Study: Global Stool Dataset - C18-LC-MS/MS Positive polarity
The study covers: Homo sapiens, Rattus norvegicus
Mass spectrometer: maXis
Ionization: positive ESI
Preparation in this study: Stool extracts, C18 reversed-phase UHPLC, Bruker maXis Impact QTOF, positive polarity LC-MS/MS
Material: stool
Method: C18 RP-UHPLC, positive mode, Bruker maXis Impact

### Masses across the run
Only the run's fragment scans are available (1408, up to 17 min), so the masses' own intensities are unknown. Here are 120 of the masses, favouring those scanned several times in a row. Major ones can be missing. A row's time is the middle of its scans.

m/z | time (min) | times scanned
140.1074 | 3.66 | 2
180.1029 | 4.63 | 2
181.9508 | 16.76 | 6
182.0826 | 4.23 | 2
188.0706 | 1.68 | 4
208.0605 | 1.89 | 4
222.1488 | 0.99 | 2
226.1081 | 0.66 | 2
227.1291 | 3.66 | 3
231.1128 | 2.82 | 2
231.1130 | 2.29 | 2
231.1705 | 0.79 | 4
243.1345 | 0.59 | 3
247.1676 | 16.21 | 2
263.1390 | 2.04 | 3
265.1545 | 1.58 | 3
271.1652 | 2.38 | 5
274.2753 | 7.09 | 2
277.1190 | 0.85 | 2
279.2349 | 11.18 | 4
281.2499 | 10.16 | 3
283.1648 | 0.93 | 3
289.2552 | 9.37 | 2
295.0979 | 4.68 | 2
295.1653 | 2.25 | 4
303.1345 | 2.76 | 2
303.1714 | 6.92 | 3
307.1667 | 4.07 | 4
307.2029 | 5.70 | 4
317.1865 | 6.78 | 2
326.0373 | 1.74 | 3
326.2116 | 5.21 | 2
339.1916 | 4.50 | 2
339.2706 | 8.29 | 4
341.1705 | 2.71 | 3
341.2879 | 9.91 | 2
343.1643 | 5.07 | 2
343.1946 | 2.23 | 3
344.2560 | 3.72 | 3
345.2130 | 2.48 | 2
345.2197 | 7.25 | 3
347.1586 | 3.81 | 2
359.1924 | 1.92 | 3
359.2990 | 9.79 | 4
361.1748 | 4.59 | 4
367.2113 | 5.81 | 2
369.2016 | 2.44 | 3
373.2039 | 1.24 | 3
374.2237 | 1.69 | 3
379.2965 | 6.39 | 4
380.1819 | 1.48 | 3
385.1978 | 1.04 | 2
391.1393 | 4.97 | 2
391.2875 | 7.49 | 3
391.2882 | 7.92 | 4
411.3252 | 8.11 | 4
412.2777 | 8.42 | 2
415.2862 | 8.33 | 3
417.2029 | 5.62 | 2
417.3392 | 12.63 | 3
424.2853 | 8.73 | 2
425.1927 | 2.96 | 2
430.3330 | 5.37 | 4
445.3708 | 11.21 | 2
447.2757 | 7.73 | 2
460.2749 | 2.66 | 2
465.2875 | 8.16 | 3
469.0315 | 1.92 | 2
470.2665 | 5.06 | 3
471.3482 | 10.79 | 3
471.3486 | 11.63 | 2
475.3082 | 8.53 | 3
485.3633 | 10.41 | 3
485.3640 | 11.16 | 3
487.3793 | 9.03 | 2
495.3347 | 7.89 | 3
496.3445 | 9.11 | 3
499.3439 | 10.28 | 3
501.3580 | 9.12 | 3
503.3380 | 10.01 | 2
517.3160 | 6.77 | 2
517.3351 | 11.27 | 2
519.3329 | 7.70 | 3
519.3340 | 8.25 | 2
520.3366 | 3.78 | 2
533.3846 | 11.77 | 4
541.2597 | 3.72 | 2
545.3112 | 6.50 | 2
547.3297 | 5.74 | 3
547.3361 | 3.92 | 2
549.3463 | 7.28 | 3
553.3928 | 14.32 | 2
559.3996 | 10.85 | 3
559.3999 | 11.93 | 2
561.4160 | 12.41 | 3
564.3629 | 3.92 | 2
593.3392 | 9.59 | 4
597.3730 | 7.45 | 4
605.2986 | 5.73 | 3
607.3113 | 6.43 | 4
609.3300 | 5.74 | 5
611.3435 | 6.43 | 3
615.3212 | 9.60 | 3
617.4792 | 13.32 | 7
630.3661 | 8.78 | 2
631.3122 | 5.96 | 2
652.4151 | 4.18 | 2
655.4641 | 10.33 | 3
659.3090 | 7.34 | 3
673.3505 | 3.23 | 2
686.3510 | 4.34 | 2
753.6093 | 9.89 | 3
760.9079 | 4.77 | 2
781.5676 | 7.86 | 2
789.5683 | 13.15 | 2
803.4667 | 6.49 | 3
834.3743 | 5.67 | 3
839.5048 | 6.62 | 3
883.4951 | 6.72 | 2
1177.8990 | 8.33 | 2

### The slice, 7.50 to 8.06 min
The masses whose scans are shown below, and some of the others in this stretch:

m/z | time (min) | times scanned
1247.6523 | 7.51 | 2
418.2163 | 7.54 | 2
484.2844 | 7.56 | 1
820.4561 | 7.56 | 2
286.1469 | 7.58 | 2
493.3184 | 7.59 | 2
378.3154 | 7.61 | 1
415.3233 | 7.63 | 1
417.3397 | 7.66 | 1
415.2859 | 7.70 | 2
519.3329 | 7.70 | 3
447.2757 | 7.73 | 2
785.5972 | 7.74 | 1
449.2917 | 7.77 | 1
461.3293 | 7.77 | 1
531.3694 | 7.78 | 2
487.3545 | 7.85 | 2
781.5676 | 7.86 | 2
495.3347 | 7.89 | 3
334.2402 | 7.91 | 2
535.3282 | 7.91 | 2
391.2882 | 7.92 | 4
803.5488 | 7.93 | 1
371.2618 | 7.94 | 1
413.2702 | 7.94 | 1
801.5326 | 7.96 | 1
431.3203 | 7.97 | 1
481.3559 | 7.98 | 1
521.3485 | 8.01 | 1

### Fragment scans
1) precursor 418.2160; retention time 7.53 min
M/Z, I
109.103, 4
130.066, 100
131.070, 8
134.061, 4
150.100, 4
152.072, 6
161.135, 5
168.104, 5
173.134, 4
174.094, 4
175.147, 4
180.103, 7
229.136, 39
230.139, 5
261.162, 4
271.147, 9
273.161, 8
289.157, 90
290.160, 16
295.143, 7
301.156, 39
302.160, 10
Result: C25H28N3O3+; most likely C25H27N3O3 as [M+H]+. No structure assigned.
Peak formulas, by exact mass: 301.156 = C17H21N2O3+ loss of C8H7N; 295.143 = C18H19N2O2+ loss of C7H9NO; 289.157 = C16H21N2O3+ loss of C9H7N; 273.161 = C16H21N2O2+ loss of C9H7NO; 261.162 = C15H21N2O2+ loss of C10H7NO; 229.136 = C14H17N2O+ loss of C11H11NO2; 168.104 = C9H14NO2+; 161.135 = C12H17+; 152.072 = C8H10NO2+; 130.066 = C9H8N+

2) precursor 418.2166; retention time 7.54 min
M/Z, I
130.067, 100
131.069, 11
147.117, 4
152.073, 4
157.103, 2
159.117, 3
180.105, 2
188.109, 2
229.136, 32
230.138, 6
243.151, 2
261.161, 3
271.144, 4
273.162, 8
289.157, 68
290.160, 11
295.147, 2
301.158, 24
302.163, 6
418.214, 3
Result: C25H28N3O3+; most likely C25H27N3O3 as [M+H]+. No structure assigned.
Peak formulas, by exact mass: 418.214 = precursor; 289.157 = C16H21N2O3+ loss of C9H7N; 273.162 = C16H21N2O2+ loss of C9H7NO; 229.136 = C14H17N2O+ loss of C11H11NO2; 152.073 = C8H10NO2+; 147.117 = C11H15+; 130.067 = C9H8N+

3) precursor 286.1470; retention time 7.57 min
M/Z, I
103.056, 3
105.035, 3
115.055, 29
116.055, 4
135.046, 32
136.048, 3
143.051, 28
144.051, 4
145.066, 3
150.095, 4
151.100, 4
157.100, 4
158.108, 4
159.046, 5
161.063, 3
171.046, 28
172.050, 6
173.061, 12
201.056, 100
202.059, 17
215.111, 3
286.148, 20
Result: Composition C17H20NO3+; not identified further. Class: Benzodioxoles.
Peak formulas, by exact mass: 286.148 = precursor; 201.056 = C12H9O3+ loss of C5H11N; 173.061 = C11H9O2+ loss of C6H11NO; 171.046 = C11H7O2+ loss of C6H13NO; 159.046 = C10H7O2+ loss of C7H13NO; 143.051 = C10H7O+ loss of C7H13NO2; 135.046 = C8H7O2+ loss of C9H13NO; 115.055 = C9H7+ loss of C8H13NO3

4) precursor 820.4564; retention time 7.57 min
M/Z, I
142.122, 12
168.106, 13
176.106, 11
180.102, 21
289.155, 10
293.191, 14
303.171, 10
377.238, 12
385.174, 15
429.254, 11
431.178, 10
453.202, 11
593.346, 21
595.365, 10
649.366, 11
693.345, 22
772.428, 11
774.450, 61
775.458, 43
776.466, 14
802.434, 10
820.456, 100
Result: Precursor loses CO2 to 776.466, CH2O2 to 774.450.

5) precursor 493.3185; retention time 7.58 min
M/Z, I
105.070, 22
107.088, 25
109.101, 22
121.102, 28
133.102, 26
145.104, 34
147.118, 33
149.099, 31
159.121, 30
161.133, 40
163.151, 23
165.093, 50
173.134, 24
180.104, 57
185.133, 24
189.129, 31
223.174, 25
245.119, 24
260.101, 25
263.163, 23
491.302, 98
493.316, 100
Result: Fragments with one fitting formula: 163.151 C12H19+, 107.088 C8H11+.

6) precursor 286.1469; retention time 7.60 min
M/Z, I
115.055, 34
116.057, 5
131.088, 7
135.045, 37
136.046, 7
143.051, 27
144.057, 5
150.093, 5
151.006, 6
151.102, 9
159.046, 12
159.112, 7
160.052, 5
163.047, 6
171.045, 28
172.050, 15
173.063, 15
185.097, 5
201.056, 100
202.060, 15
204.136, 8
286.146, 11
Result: Composition C17H20NO3+; not identified further.
Peak formulas, by exact mass: 286.146 = precursor; 201.056 = C12H9O3+ loss of C5H11N; 185.097 = C13H13O+ loss of C4H7NO2; 171.045 = C11H7O2+ loss of C6H13NO; 159.046 = C10H7O2+ loss of C7H13NO; 150.093 = C9H12NO+ loss of C8H8O2; 143.051 = C10H7O+ loss of C7H13NO2; 135.045 = C8H7O2+ loss of C9H13NO; 131.088 = C10H11+ loss of C7H9NO3; 115.055 = C9H7+ loss of C8H13NO3

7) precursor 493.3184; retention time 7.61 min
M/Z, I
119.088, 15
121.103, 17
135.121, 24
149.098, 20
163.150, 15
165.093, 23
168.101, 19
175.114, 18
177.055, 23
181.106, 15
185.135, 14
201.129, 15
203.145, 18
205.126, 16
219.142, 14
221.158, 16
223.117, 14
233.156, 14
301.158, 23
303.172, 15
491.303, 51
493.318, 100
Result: Fragments with one fitting formula: 163.150 C12H19+, 121.103 C9H13+.

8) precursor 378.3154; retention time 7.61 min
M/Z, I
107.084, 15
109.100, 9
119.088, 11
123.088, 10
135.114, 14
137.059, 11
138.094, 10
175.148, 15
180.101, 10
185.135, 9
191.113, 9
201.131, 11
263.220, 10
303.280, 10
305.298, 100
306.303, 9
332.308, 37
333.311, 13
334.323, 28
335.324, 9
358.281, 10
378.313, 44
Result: Ranked ion formulas (unconfirmed): C22H40N3O2+ 0.48. Precursor loses CO2 to 334.323, CH2O2 to 332.308.

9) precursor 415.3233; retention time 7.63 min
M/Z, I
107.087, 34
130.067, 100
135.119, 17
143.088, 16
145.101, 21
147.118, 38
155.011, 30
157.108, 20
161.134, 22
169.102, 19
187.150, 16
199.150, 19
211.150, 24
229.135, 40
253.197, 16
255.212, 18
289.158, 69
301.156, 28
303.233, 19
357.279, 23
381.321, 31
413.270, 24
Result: Best ion formula, uncertain: C27H43O3+.
Peak formulas, by exact mass: 357.279 = C24H37O2+ loss of C3H6O; 303.233 = C20H31O2+ loss of C7H12O; 255.212 = C19H27+ loss of C8H16O3; 253.197 = C19H25+ loss of C8H18O3; 211.150 = C16H19+; 199.150 = C15H19+; 187.150 = C14H19+; 169.102 = C13H13+; 161.134 = C12H17+; 147.118 = C11H15+; 145.101 = C11H13+; 143.088 = C11H11+; 135.119 = C10H15+; 107.087 = C8H11+

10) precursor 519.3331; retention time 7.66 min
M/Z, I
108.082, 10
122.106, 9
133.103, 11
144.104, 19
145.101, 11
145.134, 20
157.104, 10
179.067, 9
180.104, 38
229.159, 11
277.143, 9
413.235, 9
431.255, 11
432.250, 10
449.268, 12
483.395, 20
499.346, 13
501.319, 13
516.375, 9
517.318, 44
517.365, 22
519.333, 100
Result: Precursor loses H2O to 501.319. Fragments with one fitting formula: 108.082 C7H10N+.

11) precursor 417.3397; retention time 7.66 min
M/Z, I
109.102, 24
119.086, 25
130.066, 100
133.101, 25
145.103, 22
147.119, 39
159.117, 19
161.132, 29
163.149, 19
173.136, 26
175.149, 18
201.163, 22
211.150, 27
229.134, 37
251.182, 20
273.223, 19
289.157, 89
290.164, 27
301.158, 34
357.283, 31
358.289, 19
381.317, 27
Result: Best ion formula, uncertain: C27H45O3+.
Ranked candidates for C27H44O3 [M+H]+: 0.12 CC(C=O)CCC1OC2CC3C4CCC5CC(O)CCC5(C)C4CCC3(C)C2C1C; 0.03 CC1COC2(CC3C(CC4C5CCC6CC(O)CCC6(C)C5CCC34C)O2)C(C)C1; 0.03 Secalciferol, C=C1CCC(O)CC1=CC=C1CCCC2(C)C1CCC2C(C)CCC(O)C(C)(C)O; 0.82 other
Peak formulas, by exact mass: 381.317 = C27H41O+ loss of 2 H2O; 357.283 = C24H37O2+ loss of C3H8O; 273.223 = C19H29O+ loss of C8H16O2; 211.150 = C16H19+; 201.163 = C15H21+; 175.149 = C13H19+; 163.149 = C12H19+; 161.132 = C12H17+; 159.117 = C12H15+; 147.119 = C11H15+; 145.103 = C11H13+; 133.101 = C10H13+; 119.086 = C9H11+; 109.102 = C8H13+

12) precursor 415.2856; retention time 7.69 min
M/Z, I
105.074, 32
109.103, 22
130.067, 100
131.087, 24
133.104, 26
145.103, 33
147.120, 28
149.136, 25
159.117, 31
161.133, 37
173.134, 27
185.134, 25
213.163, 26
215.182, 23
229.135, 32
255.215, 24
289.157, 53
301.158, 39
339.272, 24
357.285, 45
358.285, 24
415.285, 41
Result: Best ion formula, uncertain: C24H40NaO4+. Class: Steroids and steroid derivatives.
Peak formulas, by exact mass: 415.285 = precursor; 357.285 = C24H37O2+; 255.215 = C19H27+; 215.182 = C16H23+; 185.134 = C14H17+; 173.134 = C13H17+; 161.133 = C12H17+; 159.117 = C12H15+; 147.120 = C11H15+; 145.103 = C11H13+; 133.104 = C10H13+; 131.087 = C10H11+; 109.103 = C8H13+

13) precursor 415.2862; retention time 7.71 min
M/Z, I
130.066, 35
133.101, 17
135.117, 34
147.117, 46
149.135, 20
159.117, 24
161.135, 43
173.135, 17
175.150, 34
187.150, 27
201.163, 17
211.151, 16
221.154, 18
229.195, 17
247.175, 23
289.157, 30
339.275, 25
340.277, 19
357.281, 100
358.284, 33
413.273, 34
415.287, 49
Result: Likely ChenoDeoxyCholic acid, CC(CCC(=O)O)C1CCC2C3C(O)CC4CC(O)CCC4(C)C3CCC12C or a close isomer (C24H40O4, [M+Na]+). Class: Steroids and steroid derivatives.
Peak formulas, by exact mass: 415.287 = precursor; 211.151 = C16H19+; 187.150 = C14H19+; 175.150 = C13H19+; 173.135 = C13H17+; 161.135 = C12H17+; 159.117 = C12H15+; 149.135 = C11H17+; 147.117 = C11H15+

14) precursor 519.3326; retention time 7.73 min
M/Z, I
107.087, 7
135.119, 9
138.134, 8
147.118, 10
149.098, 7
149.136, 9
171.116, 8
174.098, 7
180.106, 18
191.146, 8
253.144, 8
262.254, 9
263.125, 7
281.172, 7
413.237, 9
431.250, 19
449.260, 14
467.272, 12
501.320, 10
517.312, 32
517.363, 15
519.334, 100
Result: Best ion formula, uncertain: C28H48NaO7+.

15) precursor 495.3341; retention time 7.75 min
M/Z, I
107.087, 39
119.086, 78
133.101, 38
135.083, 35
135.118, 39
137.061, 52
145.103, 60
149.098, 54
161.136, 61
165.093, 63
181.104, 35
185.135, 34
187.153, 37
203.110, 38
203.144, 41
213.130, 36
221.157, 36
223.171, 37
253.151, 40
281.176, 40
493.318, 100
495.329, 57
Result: Best ion formula, uncertain: C28H47O7+.
Ranked candidates for C28H46O7 [M+H]+: 0.19 Pladienolide A, CCC(O)C(C)C1OC1CC(C)C=CC=C(C)C1OC(=O)CC(O)CCC(C)(O)C(O)C=CC1C; 0.81 other
Peak formulas, by exact mass: 495.329 = precursor; 281.176 = C16H25O4+; 223.171 = C14H23O2+; 221.157 = C14H21O2+; 213.130 = C15H17O+; 203.144 = C14H19O+; 203.110 = C13H15O2+; 185.135 = C14H17+; 181.104 = C14H13+; 165.093 = C10H13O2+; 149.098 = C10H13O+; 145.103 = C11H13+; 137.061 = C8H9O2+; 135.118 = C10H15+; 135.083 = C9H11O+; 133.101 = C10H13+; 119.086 = C9H11+; 107.087 = C8H11+

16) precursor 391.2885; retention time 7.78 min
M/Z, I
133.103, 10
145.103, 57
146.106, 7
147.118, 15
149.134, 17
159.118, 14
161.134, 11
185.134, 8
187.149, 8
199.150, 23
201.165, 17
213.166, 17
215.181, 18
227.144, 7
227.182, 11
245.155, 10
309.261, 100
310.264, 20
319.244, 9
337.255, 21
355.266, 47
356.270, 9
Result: Composition C24H39O4+; not identified further. Class: Steroids and steroid derivatives.
Peak formulas, by exact mass: 355.266 = C24H35O2+ loss of 2 H2O; 337.255 = C24H33O+ loss of 3 H2O; 319.244 = C24H31+; 309.261 = C23H33+; 245.155 = C16H21O2+ loss of C8H18O2; 227.182 = C17H23+ loss of C7H16O4; 215.181 = C16H23+ loss of C8H16O4; 213.166 = C16H21+ loss of C8H18O4; 201.165 = C15H21+ loss of C9H18O4; 199.150 = C15H19+ loss of C9H20O4; 187.149 = C14H19+; 185.134 = C14H17+; 161.134 = C12H17+; 159.118 = C12H15+; 149.134 = C11H17+; 147.118 = C11H15+; 145.103 = C11H13+; 133.103 = C10H13+

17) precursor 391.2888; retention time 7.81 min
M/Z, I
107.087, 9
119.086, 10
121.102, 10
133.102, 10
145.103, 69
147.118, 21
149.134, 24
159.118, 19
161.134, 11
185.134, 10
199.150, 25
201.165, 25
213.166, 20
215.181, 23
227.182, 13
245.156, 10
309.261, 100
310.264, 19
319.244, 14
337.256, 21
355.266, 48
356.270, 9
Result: [M+H]+ of C24H38O4; best candidate, uncertain: 12-Ketolithocholic acid, CC(CCC(=O)O)C1CCC2C3CCC4CC(O)CCC4(C)C3CC(=O)C12C. Class: Steroids and steroid derivatives.
Ranked candidates for C24H38O4 [M+H]+: 0.56 12-Ketolithocholic acid, CC(CCC(=O)O)C1CCC2C3CCC4CC(O)CCC4(C)C3CC(=O)C12C; 0.05 CC(CC(O)C(=O)O)C1CCC2C3CCC4CCCCC4(C)C3CC(=O)C12C; 0.04 7beta-Hydroxy-12-oxo-5beta-cholan-24-oic Acid, CC(CCC(=O)O)C1CCC2C3C(O)CC4CCCCC4(C)C3CC(=O)C12C; 0.35 other
Peak formulas, by exact mass: 355.266 = C24H35O2+ loss of 2 H2O; 337.256 = C24H33O+ loss of 3 H2O; 319.244 = C24H31+; 309.261 = C23H33+; 245.156 = C16H21O2+ loss of C8H18O2; 227.182 = C17H23+ loss of C7H16O4; 215.181 = C16H23+ loss of C8H16O4; 213.166 = C16H21+ loss of C8H18O4; 201.165 = C15H21+ loss of C9H18O4; 199.150 = C15H19+ loss of C9H20O4; 185.134 = C14H17+; 161.134 = C12H17+; 159.118 = C12H15+; 149.134 = C11H17+; 147.118 = C11H15+; 145.103 = C11H13+; 133.102 = C10H13+; 121.102 = C9H13+; 119.086 = C9H11+; 107.087 = C8H11+

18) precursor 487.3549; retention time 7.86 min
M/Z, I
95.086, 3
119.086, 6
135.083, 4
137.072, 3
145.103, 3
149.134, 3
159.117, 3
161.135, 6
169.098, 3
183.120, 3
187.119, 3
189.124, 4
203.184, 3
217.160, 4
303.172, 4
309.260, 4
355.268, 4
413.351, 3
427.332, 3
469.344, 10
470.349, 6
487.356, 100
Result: Precursor loses H2O to 469.344, C2H4O2 to 427.332, C2H2O3 to 413.351. Fragments with one fitting formula: 149.134 C11H17+.

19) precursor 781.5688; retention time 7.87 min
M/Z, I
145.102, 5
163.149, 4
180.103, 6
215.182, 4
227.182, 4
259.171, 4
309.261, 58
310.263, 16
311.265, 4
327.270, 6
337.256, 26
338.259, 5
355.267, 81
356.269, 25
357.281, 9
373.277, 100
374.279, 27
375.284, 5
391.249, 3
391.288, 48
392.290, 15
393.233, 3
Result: Comes out with scan 17, and together they fit one molecule, C24H38O4, as [M+H]+ there and [2M+H]+ here. That would make the ion C48H77O8+.
Peak formulas, by exact mass: 391.288 = C24H39O4+; 373.277 = C24H37O3+; 357.281 = C24H37O2+; 355.267 = C24H35O2+; 337.256 = C24H33O+; 327.270 = C23H35O+; 309.261 = C23H33+; 227.182 = C17H23+; 215.182 = C16H23+; 145.102 = C11H13+

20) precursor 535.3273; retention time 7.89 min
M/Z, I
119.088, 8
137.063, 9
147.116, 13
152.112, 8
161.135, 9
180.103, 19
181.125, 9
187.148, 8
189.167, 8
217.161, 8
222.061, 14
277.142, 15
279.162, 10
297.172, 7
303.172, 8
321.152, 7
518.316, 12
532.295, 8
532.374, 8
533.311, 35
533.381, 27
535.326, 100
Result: Unassigned.

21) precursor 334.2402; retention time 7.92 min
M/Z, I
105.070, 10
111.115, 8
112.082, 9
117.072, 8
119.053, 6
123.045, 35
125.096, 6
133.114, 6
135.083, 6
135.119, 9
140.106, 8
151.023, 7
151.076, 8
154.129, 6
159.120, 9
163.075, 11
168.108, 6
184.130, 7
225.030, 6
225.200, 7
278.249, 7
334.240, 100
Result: Best ion formula, uncertain: C20H32NO3+.

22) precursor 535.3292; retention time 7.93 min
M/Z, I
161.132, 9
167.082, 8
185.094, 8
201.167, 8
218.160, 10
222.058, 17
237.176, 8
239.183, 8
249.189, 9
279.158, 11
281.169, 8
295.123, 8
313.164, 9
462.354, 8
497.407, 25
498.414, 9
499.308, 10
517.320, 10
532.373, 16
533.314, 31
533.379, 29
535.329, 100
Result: Precursor loses H2O to 517.320, 2 H2O to 499.308.

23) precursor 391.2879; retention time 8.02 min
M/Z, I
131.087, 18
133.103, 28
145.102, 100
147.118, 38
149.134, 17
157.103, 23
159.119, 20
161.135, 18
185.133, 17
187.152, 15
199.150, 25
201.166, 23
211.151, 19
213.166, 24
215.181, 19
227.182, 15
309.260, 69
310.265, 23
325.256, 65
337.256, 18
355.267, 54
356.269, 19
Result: Tentative: 12-Ketolithocholic acid (C24H38O4, [M+H]+), CC(CCC(=O)O)C1CCC2C3CCC4CC(O)CCC4(C)C3CC(=O)C12C, or a close isomer. Compound class: Steroids and steroid derivatives.
Peak formulas, by exact mass: 355.267 = C24H35O2+ loss of 2 H2O; 337.256 = C24H33O+ loss of 3 H2O; 309.260 = C23H33+; 227.182 = C17H23+ loss of C7H16O4; 215.181 = C16H23+ loss of C8H16O4; 213.166 = C16H21+ loss of C8H18O4; 201.166 = C15H21+ loss of C9H18O4; 199.150 = C15H19+ loss of C9H20O4; 185.133 = C14H17+; 161.135 = C12H17+; 159.119 = C12H15+; 157.103 = C12H13+; 149.134 = C11H17+; 147.118 = C11H15+; 145.102 = C11H13+; 133.103 = C10H13+; 131.087 = C10H11+

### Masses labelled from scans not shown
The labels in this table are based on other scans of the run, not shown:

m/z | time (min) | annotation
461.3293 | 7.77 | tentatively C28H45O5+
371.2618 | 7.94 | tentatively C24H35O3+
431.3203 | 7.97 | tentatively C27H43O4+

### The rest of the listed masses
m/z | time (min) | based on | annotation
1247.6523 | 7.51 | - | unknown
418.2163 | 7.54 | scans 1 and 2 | probably C25H27N3O3 [M+H]+
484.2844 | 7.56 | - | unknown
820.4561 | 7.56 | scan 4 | unknown
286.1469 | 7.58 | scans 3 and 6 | C17H20NO3+
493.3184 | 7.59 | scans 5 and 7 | unknown
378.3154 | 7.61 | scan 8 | unknown
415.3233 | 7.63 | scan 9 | tentatively C27H43O3+
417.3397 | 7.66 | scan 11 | tentatively C27H45O3+
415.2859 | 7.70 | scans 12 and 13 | likely ChenoDeoxyCholic acid or an isomer, C24H40O4 [M+Na]+
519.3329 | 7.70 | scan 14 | tentatively C28H48NaO7+
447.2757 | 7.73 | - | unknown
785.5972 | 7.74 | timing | probably [2M+H]+ of the molecule that gives 415.2859 (likely ChenoDeoxyCholic acid or an isomer)
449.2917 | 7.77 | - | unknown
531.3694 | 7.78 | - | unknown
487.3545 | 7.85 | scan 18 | unknown
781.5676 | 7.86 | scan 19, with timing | probably [2M+H]+ of the molecule that gives 391.2882 (tentatively 12-Ketolithocholic acid)
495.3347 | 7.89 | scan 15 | tentatively C28H47O7+
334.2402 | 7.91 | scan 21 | tentatively C20H32NO3+
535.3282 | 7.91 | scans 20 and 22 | unknown
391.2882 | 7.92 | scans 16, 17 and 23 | tentatively 12-Ketolithocholic acid, C24H38O4 [M+H]+
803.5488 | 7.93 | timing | probably [2M+Na]+ of the molecule that gives 391.2882 (tentatively 12-Ketolithocholic acid)
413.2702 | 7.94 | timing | probably [M+Na]+ of the molecule that gives 391.2882 (tentatively 12-Ketolithocholic acid)
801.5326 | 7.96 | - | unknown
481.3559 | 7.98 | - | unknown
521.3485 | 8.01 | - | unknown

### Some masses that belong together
- At 7.70 min, 2 masses probably come from one molecule, likely ChenoDeoxyCholic acid or an isomer (C24H40O4): 415.2859 [M+Na]+ and 785.5972 [2M+H]+.
- At 7.92 min, 4 masses probably come from one molecule, tentatively 12-Ketolithocholic acid (C24H38O4): 391.2882 [M+H]+, 413.2702 [M+Na]+, 781.5676 [2M+H]+ and 803.5488 [2M+Na]+.